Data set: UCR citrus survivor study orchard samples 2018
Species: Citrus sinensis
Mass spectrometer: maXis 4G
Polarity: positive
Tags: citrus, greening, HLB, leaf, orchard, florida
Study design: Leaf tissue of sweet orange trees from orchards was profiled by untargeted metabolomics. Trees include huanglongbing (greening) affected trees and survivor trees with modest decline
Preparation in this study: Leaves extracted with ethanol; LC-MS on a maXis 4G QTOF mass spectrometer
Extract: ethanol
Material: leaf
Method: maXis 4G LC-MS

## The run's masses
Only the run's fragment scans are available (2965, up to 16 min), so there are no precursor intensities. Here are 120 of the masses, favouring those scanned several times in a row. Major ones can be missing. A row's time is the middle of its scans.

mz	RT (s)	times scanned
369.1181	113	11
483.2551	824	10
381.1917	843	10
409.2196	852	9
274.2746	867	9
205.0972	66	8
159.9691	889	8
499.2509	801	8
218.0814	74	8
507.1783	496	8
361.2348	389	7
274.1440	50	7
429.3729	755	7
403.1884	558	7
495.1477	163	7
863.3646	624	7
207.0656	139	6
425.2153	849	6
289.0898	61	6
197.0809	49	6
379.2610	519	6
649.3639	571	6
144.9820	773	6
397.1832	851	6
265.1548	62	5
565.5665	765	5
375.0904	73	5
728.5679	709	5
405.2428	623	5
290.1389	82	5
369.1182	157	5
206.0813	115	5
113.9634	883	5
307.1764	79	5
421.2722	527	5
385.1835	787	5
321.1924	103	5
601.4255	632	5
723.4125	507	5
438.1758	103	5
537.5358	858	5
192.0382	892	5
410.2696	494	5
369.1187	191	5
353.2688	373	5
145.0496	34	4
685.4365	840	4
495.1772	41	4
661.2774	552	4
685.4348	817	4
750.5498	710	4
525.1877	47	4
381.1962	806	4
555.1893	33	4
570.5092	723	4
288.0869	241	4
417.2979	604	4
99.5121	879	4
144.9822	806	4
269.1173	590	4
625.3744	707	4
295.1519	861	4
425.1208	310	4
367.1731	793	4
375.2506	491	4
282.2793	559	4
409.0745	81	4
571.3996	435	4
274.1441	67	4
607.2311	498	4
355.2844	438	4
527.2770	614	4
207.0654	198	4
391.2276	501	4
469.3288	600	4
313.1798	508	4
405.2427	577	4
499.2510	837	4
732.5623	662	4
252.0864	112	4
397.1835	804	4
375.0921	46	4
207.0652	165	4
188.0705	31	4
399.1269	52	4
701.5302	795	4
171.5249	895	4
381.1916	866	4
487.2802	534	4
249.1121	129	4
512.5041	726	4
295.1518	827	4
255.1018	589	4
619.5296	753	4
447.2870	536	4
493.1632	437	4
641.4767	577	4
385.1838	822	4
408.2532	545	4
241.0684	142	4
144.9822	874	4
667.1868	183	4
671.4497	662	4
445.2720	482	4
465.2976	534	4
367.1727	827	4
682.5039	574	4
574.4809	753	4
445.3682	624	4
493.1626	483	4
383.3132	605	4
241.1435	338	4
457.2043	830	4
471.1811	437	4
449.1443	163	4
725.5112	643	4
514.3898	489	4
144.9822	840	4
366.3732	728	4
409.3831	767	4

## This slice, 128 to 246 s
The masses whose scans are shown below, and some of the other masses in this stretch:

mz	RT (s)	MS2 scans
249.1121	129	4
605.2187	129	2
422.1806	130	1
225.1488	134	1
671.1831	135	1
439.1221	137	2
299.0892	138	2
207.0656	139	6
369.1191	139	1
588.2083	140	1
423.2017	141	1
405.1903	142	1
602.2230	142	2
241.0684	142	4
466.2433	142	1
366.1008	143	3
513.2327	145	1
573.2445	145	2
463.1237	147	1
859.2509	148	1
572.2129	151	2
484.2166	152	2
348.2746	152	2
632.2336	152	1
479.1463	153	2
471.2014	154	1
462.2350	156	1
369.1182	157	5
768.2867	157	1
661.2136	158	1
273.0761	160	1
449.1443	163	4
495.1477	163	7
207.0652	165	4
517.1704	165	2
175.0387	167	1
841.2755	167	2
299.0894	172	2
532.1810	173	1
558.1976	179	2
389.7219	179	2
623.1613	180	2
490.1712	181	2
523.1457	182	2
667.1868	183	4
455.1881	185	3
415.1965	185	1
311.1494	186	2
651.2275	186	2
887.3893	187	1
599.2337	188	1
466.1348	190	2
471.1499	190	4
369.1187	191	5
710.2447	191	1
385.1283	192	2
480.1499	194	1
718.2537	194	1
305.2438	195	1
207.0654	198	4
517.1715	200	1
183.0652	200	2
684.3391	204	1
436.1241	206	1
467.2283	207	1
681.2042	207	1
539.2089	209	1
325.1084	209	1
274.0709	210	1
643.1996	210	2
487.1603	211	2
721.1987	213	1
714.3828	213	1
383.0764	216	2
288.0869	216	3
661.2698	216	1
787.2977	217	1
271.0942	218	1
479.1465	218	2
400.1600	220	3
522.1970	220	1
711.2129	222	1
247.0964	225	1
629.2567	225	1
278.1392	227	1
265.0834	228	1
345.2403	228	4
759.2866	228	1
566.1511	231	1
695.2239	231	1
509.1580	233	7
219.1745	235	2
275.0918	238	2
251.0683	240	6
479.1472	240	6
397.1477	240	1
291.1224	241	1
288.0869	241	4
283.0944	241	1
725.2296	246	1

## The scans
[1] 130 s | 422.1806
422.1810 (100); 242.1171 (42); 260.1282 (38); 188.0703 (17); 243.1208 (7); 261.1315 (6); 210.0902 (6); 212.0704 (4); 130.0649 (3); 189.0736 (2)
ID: C21H28NO8+; most likely C21H27NO8 as [M+H]+. No structure assigned.
Peak assignments: m/z 422.1810 C21H28NO8+ (precursor); m/z 260.1282 C15H18NO3+; m/z 242.1171 C15H16NO2+; m/z 212.0704 C13H10NO2+; m/z 210.0902 C14H12NO+; m/z 188.0703 C11H10NO2+; m/z 130.0649 C9H8N+

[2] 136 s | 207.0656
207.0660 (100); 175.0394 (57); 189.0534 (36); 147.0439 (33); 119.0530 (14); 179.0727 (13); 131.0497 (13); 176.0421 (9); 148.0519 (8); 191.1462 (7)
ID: Composition C11H11O4+; not identified further.
Peak assignments: m/z 207.0660 C11H11O4+ (precursor); m/z 175.0394 C10H7O3+; m/z 148.0519 C9H8O2+•; m/z 147.0439 C9H7O2+; m/z 131.0497 C9H7O+

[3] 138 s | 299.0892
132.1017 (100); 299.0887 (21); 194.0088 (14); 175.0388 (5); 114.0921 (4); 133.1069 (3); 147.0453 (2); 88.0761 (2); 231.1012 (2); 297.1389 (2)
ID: C13H19N2O2S2+; most likely C13H18N2O2S2 as [M+H]+. No structure assigned.
Possible structures for C13H18N2O2S2 [M+H]+ (probability): OCCN(CCO)CCSc1nc2ccccc2s1 (in silico), p=0.21; something else, p=0.79
Peak assignments: m/z 299.0887 C13H19N2O2S2+ (precursor); m/z 194.0088 C9H8NS2+; m/z 132.1017 C6H14NO2+; m/z 114.0921 C6H12NO+

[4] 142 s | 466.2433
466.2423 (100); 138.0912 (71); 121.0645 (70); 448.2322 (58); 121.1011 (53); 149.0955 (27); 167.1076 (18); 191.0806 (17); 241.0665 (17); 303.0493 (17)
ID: C24H36NO8+; most likely C24H35NO8 as [M+H]+. No structure assigned.
Peak assignments: m/z 466.2423 C24H36NO8+ (precursor); m/z 448.2322 C24H34NO7+; m/z 149.0955 C10H13O+; m/z 138.0912 C8H12NO+; m/z 121.1011 C9H13+; m/z 121.0645 C8H9O+

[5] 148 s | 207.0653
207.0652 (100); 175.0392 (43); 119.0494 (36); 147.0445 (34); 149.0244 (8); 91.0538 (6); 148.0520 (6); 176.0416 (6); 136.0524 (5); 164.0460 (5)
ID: Likely Sinapic acid, COc1cc(C=CC(=O)O)cc(OC)c1O (C11H12O5, [M+H-H2O]+). Class: Cinnamic acids and derivatives.
Possible structures for C11H12O5 [M+H-H2O]+ (probability): Sinapic acid, COc1cc(C=CC(=O)O)cc(OC)c1O, p=0.79; something else, p=0.21
Peak assignments: m/z 207.0652 C11H11O4+ (precursor); m/z 175.0392 C10H7O3+; m/z 164.0460 C9H8O3+•; m/z 148.0520 C9H8O2+•; m/z 147.0445 C9H7O2+ coumaroyl acylium; m/z 136.0524 C8H8O2+•; m/z 119.0494 C8H7O+; m/z 91.0538 C7H7+ benzyl/tropylium

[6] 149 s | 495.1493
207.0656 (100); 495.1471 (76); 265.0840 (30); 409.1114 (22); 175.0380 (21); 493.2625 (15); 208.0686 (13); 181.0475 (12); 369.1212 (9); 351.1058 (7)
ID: [M+Na]+ of C21H28O12; a weak lead is COc1cc(C=CC(=O)OCC2OC(OC(C)(C)C(=O)O)C(O)C(O)C2O)cc(OC)c1O or something close to it. Class: Cinnamic acids and derivatives.
Peak assignments: m/z 495.1471 C21H28NaO12+ (precursor); m/z 351.1058 C15H20NaO8+; m/z 265.0840 C15H14NaO3+; m/z 207.0656 C11H11O4+; m/z 181.0475 C7H10NaO4+; m/z 175.0380 C10H7O3+

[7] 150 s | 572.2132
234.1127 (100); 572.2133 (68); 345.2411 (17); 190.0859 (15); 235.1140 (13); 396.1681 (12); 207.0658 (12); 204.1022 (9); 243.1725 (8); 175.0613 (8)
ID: Ion formula probably C29H34NO11+.
Peak assignments: m/z 572.2133 C29H34NO11+ (precursor); m/z 234.1127 C13H16NO3+; m/z 207.0658 C11H11O4+; m/z 204.1022 C12H14NO2+; m/z 190.0859 C11H12NO2+

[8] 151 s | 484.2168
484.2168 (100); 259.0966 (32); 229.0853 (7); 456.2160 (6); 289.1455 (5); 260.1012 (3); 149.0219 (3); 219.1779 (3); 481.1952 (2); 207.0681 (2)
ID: C22H31N5NaO6+; most likely C22H31N5O6 as [M+Na]+. No structure assigned. This ion alone may not settle the call.
Peak assignments: m/z 484.2168 C22H31N5NaO6+ (precursor); m/z 289.1455 C20H19NO+•; m/z 229.0853 C14H13O3+

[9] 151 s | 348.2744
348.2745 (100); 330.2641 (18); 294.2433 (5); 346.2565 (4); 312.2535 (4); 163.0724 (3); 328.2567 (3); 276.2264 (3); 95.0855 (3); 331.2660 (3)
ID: Composition C18H38NO5+; not identified further.
Peak assignments: m/z 348.2745 C18H38NO5+ (precursor); m/z 330.2641 C18H36NO4+; m/z 312.2535 C18H34NO3+; m/z 294.2433 C18H32NO2+; m/z 95.0855 C7H11+

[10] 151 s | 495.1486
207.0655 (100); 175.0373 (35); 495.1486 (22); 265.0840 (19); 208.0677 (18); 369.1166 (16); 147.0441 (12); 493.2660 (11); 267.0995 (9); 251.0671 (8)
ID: Ion formula probably C21H28NaO12+. This scan alone may not settle the call.
Possible structures for C21H28O12 [M+Na]+ (probability): COc1cc(C=CC(=O)OCC2OC(OC(C)(C)C(=O)O)C(O)C(O)C2O)cc(OC)c1O, p=0.20; something else, p=0.80
Peak assignments: m/z 495.1486 C21H28NaO12+ (precursor); m/z 369.1166 C17H21O9+; m/z 267.0995 C15H16NaO3+; m/z 265.0840 C15H14NaO3+; m/z 251.0671 C14H12NaO3+; m/z 207.0655 C11H11O4+; m/z 175.0373 C8H8NaO3+; m/z 147.0441 C9H7O2+

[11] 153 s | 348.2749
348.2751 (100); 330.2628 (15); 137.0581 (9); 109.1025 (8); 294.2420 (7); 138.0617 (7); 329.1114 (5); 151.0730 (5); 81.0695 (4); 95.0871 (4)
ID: Ion formula probably C18H38NO5+.

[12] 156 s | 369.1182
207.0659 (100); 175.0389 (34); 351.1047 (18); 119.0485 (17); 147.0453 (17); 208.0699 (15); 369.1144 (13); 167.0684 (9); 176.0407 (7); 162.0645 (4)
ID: Composition C17H21O9+; not identified further. This scan alone may not settle the call.
Possible structures for C17H22O10 [M+H-H2O]+ (probability): COc1cc(C=CC(=O)OCC(O)C(O)C(O)C(O)C=O)cc(OC)c1O, p=0.15; COc1cc(C=CC(=O)OCC2OC(O)C(O)C(O)C2O)cc(OC)c1O, p=0.09; Sinapoylhexoside, COc1cc(C=CC(=O)OC2OC(CO)C(O)C(O)C2O)cc(OC)c1O, p=0.09; something else, p=0.67
Peak assignments: m/z 369.1144 C17H21O9+ (precursor); m/z 207.0659 C11H11O4+; m/z 175.0389 C10H7O3+; m/z 119.0485 C8H7O+

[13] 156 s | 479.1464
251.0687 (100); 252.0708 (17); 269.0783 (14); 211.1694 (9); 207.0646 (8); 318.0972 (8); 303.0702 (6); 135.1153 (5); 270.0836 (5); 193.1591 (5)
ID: Composition C28H24NaO6+; not identified further. This scan alone may not settle the call.

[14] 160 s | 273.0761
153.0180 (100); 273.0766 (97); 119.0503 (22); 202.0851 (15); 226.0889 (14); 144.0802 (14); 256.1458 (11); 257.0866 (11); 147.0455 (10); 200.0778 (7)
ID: Composition C15H13O5+; not identified further.
Possible structures for C15H12O5 [M+H]+ (probability): naringenin, O=C1CC(c2ccc(O)cc2)Oc2cc(O)cc(O)c21, p=0.10; something else, p=0.90
Peak assignments: m/z 273.0766 C15H13O5+ (precursor); m/z 153.0180 C7H5O4+

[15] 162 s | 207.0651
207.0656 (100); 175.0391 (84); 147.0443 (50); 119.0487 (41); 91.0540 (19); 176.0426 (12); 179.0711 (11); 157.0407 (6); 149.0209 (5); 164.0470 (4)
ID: Composition C11H11O4+; not identified further.
Peak assignments: m/z 207.0656 C11H11O4+ (precursor); m/z 175.0391 C10H7O3+; m/z 147.0443 C9H7O2+; m/z 119.0487 C8H7O+; m/z 91.0540 C7H7+

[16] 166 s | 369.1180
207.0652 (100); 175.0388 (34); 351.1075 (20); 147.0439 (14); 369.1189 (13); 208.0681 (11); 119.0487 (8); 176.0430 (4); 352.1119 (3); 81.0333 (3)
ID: Composition C17H21O9+; not identified further. Class: Cinnamic acids and derivatives.
Peak assignments: m/z 369.1189 C17H21O9+ (precursor); m/z 351.1075 C17H19O8+; m/z 207.0652 C11H11O4+; m/z 175.0388 C10H7O3+; m/z 147.0439 C9H7O2+; m/z 119.0487 C8H7O+

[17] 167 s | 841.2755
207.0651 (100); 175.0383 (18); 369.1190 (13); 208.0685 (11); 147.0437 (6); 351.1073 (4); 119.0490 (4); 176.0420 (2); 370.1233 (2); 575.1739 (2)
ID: Composition C38H49O21+; not identified further.
Peak assignments: m/z 207.0651 C11H11O4+; m/z 175.0383 C10H7O3+; m/z 147.0437 C9H7O2+

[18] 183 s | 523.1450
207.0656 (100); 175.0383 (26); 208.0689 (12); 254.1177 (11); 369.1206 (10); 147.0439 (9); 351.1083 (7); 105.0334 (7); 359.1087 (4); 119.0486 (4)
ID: C24H27O13+; most likely C24H26O13 as [M+H]+. No structure assigned.
Peak assignments: m/z 351.1083 C17H19O8+; m/z 207.0656 C11H11O4+; m/z 175.0383 C10H7O3+; m/z 147.0439 C9H7O2+; m/z 105.0334 C7H5O+

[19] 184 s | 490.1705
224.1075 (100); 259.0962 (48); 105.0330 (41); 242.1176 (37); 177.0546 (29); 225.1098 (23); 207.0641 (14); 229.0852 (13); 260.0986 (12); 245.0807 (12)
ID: Ion formula probably C24H28NO10+.
Possible structures for C24H27NO10 [M+H]+ (probability): O=C(O)CC(=O)OCC1OC(OC(CNC(=O)c2ccccc2)c2ccccc2)C(O)C(O)C1O (in silico), p=0.20; something else, p=0.80
Peak assignments: m/z 259.0962 C15H15O4+; m/z 245.0807 C14H13O4+; m/z 242.1176 C15H16NO2+; m/z 229.0852 C14H13O3+; m/z 224.1075 C15H14NO+; m/z 207.0641 C11H11O4+; m/z 177.0546 C10H9O3+; m/z 105.0330 C7H5O+

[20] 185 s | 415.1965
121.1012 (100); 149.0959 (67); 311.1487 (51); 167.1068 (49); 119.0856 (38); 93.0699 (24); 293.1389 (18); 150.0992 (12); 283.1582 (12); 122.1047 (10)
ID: Composition C20H31O9+; not identified further.
Peak assignments: m/z 311.1487 C16H23O6+; m/z 293.1389 C16H21O5+; m/z 167.1068 C10H15O2+; m/z 149.0959 C10H13O+; m/z 121.1012 C9H13+; m/z 119.0856 C9H11+; m/z 93.0699 C7H9+

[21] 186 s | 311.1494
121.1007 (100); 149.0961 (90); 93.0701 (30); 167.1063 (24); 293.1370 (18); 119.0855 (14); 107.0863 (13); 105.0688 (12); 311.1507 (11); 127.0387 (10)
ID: Composition C16H23O6+; not identified further.
Peak assignments: m/z 311.1507 C16H23O6+ (precursor); m/z 167.1063 C10H15O2+; m/z 149.0961 C10H13O+; m/z 127.0387 C6H7O3+; m/z 121.1007 C9H13+; m/z 119.0855 C9H11+; m/z 107.0863 C8H11+; m/z 105.0688 C8H9+; m/z 93.0701 C7H9+

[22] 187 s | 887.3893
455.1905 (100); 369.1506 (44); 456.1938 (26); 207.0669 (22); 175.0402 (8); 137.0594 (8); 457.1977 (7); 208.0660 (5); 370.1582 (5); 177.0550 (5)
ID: Ion formula probably C40H64NaO20+.
Peak assignments: m/z 455.1905 C22H31O10+; m/z 369.1506 C16H26NaO8+; m/z 177.0550 C10H9O3+; m/z 137.0594 C8H9O2+

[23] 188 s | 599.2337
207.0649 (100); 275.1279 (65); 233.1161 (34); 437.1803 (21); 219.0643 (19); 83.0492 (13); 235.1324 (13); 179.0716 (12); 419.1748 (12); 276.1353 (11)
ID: Composition C28H39O14+; not identified further.
Peak assignments: m/z 437.1803 C22H29O9+; m/z 419.1748 C15H31O13+; m/z 276.1353 C16H20O4+•; m/z 275.1279 C16H19O4+; m/z 235.1324 C14H19O3+; m/z 233.1161 C14H17O3+; m/z 219.0643 C12H11O4+; m/z 207.0649 C11H11O4+; m/z 83.0492 C5H7O+

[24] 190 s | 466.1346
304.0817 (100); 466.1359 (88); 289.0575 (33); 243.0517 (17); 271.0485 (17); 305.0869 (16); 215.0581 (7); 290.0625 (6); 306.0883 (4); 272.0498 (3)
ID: C21H24NO11+; most likely C21H23NO11 as [M+H]+. No structure assigned. Class: Quinolines and derivatives.
Peak assignments: m/z 466.1359 C21H24NO11+ (precursor); m/z 304.0817 C15H14NO6+; m/z 289.0575 C14H11NO6+•; m/z 243.0517 C13H9NO4+•

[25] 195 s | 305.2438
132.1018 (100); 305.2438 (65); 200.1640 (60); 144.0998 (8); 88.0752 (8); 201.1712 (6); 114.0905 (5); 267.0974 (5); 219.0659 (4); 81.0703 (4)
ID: C15H33N2O4+; most likely C15H32N2O4 as [M+H]+. No structure assigned.
Peak assignments: m/z 305.2438 C15H33N2O4+ (precursor); m/z 200.1640 C11H22NO2+; m/z 132.1018 C6H14NO2+; m/z 114.0905 C6H12NO+; m/z 88.0752 C4H10NO+

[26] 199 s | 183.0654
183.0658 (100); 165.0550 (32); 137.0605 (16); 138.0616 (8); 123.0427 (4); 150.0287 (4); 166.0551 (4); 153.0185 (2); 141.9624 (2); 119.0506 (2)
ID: Likely COc1cc(O)cc(O)c1C(C)=O (C9H10O4, [M+H]+). This scan alone may not settle the call.
Possible structures for C9H10O4 [M+H]+ (probability): COc1cc(O)cc(O)c1C(C)=O, p=0.73; COc1cc(O)cc(C(C)=O)c1O, p=0.04; something else, p=0.23
Peak assignments: m/z 183.0658 C9H11O4+ (precursor); m/z 165.0550 C9H9O3+; m/z 153.0185 C7H5O4+; m/z 137.0605 C8H9O2+

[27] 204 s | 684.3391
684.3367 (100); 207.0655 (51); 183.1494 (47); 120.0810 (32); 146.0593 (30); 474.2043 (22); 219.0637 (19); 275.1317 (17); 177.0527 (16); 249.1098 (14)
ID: Ion formula probably C38H46N5O7+.
Peak assignments: m/z 684.3367 C38H46N5O7+ (precursor); m/z 249.1098 C12H15N3O3+•; m/z 219.0637 C10H9N3O3+•; m/z 183.1494 C10H19N2O+; m/z 177.0527 C8H7N3O2+•; m/z 146.0593 C9H8NO+; m/z 120.0810 C8H10N+

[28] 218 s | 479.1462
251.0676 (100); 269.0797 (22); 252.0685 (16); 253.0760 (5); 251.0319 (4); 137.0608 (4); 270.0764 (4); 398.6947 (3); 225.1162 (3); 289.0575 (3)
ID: Composition C28H24NaO6+; not identified further. This scan alone may not settle the call.
Peak assignments: m/z 269.0797 C16H13O4+; m/z 251.0676 C14H12NaO3+

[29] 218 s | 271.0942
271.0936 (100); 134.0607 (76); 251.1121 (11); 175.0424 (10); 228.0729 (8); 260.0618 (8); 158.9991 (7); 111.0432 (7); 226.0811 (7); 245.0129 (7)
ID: Composition C14H16NaO4+; not identified further. This ion alone may not settle the call.

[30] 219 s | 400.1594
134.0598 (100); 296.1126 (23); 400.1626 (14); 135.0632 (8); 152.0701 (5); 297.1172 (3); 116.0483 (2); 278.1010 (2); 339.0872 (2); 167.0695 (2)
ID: Ion formula probably C18H26NO9+.
Possible structures for C18H25NO9 [M+H]+ (probability): CNc1ccccc1C(=O)OCC1OC(OC(C)(C)C(=O)O)C(O)C(O)C1O (in silico), p=0.11; something else, p=0.89
Peak assignments: m/z 400.1626 C18H26NO9+ (precursor); m/z 296.1126 C14H18NO6+; m/z 152.0701 C8H10NO2+; m/z 134.0598 C8H8NO+

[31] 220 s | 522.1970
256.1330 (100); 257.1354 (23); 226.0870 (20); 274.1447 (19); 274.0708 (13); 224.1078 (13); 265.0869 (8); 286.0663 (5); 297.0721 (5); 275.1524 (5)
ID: C25H32NO11+; most likely C25H31NO11 as [M+H]+. No structure assigned.
Possible structures for C25H31NO11 [M+H]+ (probability): COc1c(C=CC(C)(C)OC2OC(COC(=O)CC(=O)O)C(O)C(O)C2O)c(=O)n(C)c2ccccc12 (in silico), p=0.14; something else, p=0.86
Peak assignments: m/z 274.0708 C14H12NO5+; m/z 256.1330 C16H18NO2+; m/z 226.0870 C14H12NO2+

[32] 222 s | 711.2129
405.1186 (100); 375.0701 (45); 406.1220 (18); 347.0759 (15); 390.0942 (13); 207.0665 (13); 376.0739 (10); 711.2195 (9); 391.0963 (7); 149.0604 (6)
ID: C32H39O18+; most likely C32H38O18 as [M+H]+. No structure assigned.
Peak assignments: m/z 711.2195 C32H39O18+ (precursor); m/z 405.1186 C20H21O9+; m/z 391.0963 C26H15O4+; m/z 390.0942 C19H18O9+•; m/z 375.0701 C18H15O9+; m/z 347.0759 C17H15O8+; m/z 149.0604 C9H9O2+

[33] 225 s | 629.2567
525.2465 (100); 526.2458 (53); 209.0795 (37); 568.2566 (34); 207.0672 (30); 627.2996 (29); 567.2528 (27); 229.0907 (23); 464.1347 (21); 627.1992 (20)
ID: Ion formula probably C31H42NaO12+.

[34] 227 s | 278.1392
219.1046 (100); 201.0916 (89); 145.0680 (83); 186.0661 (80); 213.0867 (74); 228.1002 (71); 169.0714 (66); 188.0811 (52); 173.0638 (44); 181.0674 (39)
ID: Ion formula probably C15H20NO4+. This scan alone may not settle the call. Much of the strong signal is not assigned to this ion.

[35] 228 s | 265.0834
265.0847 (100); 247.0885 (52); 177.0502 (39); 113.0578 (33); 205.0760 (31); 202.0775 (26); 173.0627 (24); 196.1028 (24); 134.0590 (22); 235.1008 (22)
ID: Composition C15H14NaO3+; not identified further. This ion alone may not settle the call. Much of the strong signal is not assigned to this ion.

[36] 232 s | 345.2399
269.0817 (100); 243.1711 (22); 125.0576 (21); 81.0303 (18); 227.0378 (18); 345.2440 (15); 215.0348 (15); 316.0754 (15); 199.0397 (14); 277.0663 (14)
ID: Ion formula probably C20H34NaO3+. This scan alone may not settle the call. Much of the strong signal is not assigned to this ion.

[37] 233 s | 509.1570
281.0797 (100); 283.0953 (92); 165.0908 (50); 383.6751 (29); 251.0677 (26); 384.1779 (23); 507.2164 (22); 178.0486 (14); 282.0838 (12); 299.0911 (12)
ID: Ion formula probably C26H30KO8+.
Peak assignments: m/z 299.0911 C17H15O5+; m/z 283.0953 C17H15O4+; m/z 281.0797 C17H13O4+; m/z 251.0677 C11H16KO4+; m/z 165.0908 C10H13O2+

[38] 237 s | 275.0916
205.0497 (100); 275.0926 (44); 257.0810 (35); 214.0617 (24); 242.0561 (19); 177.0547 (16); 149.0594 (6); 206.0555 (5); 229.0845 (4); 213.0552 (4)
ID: C15H15O5+; most likely C15H14O5 as [M+H]+. No structure assigned.
Peak assignments: m/z 275.0926 C15H15O5+ (precursor); m/z 257.0810 C15H13O4+; m/z 214.0617 C13H10O3+•; m/z 213.0552 C13H9O3+; m/z 205.0497 C11H9O4+; m/z 177.0547 C10H9O3+; m/z 149.0594 C9H9O2+

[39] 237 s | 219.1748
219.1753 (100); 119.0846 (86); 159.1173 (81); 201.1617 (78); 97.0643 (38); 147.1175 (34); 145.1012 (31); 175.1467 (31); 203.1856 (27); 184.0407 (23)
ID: Composition C15H23O+; not identified further.

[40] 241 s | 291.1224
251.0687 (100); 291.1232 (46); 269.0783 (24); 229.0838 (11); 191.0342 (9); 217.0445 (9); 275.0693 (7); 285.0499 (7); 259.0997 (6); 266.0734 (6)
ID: Ion formula probably C16H19O5+. This scan alone may not settle the call. Much of the strong signal is not assigned to this ion.

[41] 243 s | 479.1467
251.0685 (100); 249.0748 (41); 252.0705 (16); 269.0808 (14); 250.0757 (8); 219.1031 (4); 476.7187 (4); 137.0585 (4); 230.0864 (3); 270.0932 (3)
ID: Composition C28H24NaO6+; not identified further. This scan alone may not settle the call.
Peak assignments: m/z 269.0808 C16H13O4+; m/z 251.0685 C14H12NaO3+; m/z 249.0748 C13H13O5+

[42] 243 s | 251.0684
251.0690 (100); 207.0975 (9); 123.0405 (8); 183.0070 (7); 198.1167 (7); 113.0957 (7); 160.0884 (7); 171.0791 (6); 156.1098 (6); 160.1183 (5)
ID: Composition C14H12NaO3+; not identified further. This ion alone may not settle the call.

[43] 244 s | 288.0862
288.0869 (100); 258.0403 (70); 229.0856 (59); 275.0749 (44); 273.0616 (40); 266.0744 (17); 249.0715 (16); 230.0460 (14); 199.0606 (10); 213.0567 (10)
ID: C15H14NO5+; most likely C15H13NO5 as [M+H]+. No structure assigned.

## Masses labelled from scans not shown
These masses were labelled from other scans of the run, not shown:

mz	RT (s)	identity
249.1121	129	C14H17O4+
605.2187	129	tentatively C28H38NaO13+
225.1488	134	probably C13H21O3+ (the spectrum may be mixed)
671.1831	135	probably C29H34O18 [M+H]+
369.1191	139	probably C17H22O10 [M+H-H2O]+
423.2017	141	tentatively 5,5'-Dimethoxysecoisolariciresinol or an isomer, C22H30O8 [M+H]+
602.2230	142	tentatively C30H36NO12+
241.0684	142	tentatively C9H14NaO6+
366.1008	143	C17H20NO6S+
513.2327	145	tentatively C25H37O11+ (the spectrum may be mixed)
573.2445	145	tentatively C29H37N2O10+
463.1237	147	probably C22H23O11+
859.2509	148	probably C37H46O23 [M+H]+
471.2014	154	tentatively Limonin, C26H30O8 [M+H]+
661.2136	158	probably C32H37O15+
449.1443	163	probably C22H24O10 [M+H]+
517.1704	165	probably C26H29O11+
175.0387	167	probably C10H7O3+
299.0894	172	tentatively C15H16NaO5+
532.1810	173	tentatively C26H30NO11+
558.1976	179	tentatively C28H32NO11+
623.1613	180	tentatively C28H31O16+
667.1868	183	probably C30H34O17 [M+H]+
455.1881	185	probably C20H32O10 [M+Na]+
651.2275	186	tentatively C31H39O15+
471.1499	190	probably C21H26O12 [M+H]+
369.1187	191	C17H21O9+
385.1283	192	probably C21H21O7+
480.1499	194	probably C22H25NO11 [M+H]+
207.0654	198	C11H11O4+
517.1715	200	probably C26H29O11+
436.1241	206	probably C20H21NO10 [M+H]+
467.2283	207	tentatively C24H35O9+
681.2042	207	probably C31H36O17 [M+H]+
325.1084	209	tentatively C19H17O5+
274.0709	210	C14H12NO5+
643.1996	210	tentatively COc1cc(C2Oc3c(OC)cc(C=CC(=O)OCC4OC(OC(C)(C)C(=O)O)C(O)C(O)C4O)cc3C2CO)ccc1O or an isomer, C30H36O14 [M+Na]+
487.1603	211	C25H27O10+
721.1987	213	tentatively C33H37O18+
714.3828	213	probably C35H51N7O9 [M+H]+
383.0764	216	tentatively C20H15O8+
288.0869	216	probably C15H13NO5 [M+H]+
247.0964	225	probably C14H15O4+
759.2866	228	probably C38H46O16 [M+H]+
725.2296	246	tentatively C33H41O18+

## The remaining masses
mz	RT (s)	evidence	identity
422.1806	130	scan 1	probably C21H27NO8 [M+H]+
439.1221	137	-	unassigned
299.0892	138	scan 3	probably C13H18N2O2S2 [M+H]+
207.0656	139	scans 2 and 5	likely Sinapic acid, C11H12O5 [M+H-H2O]+
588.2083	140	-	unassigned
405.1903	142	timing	probably [M+H-H2O]+ of the molecule that gives 423.2017 (tentatively 5,5'-Dimethoxysecoisolariciresinol or an isomer)
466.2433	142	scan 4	probably C24H35NO8 [M+H]+
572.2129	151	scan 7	tentatively C29H34NO11+
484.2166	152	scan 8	probably C22H31N5O6 [M+Na]+
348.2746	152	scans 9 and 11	C18H38NO5+
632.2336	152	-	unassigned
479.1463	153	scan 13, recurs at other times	probably C28H24NaO6+ (perhaps background, or a peak's tail)
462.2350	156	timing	probably [M+H]+ of the molecule that gives 484.2166 (C22H31N5O6)
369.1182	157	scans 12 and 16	probably C17H21O9+
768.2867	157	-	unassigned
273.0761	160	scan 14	C15H13O5+
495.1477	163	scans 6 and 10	tentatively COc1cc(C=CC(=O)OCC2OC(OC(C)(C)C(=O)O)C(O)C(O)C2O)cc(OC)c1O or an isomer, C21H28O12 [M+Na]+
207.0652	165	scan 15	C11H11O4+
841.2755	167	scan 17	C38H49O21+
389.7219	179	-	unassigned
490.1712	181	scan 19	tentatively C24H28NO10+
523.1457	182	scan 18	probably C24H26O13 [M+H]+
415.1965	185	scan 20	C20H31O9+
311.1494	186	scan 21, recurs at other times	C16H23O6+ (perhaps background, or a peak's tail)
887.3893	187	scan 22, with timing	probably [2M+Na]+ of the molecule that gives 455.1881 (C20H32O10)
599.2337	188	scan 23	C28H39O14+
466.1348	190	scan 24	probably C21H23NO11 [M+H]+
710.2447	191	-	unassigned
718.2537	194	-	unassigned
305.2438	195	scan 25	probably C15H32N2O4 [M+H]+
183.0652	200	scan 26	likely COc1cc(O)cc(O)c1C(C)=O, C9H10O4 [M+H]+
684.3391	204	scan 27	tentatively C38H46N5O7+
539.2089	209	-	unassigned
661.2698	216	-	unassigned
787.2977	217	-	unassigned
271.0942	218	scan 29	probably C14H16NaO4+
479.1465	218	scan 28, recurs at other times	probably C28H24NaO6+ (perhaps background, or a peak's tail)
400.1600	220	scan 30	tentatively C18H26NO9+
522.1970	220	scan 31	probably C25H31NO11 [M+H]+
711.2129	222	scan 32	probably C32H38O18 [M+H]+
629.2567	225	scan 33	tentatively C31H42NaO12+
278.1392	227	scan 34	tentatively C15H20NO4+ (the spectrum may be mixed)
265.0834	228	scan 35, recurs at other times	probably C15H14NaO3+ (the spectrum may be mixed) (perhaps background, or a peak's tail)
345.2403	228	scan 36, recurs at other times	tentatively C20H34NaO3+ (the spectrum may be mixed) (perhaps background, or a peak's tail)
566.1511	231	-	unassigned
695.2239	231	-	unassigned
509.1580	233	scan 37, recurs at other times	tentatively C26H30KO8+ (perhaps background, or a peak's tail)
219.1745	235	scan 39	probably C15H23O+
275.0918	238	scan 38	probably C15H14O5 [M+H]+
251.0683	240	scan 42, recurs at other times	probably C14H12NaO3+ (perhaps background, or a peak's tail)
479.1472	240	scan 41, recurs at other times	probably C28H24NaO6+ (perhaps background, or a peak's tail)
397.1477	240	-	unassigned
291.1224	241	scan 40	tentatively C16H19O5+ (the spectrum may be mixed)
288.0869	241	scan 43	probably C15H13NO5 [M+H]+
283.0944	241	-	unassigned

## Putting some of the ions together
- At 141 s, 2 masses probably come from one molecule, tentatively 5,5'-Dimethoxysecoisolariciresinol or an isomer (C22H30O8): 423.2017 [M+H]+ and 405.1903 [M+H-H2O]+.
- At 152 s, 2 masses probably come from one molecule, C22H31N5O6: 484.2166 [M+Na]+ and 462.2350 [M+H]+.
- At 185 s, 2 masses probably come from one molecule, C20H32O10: 455.1881 [M+Na]+ and 887.3893 [2M+Na]+.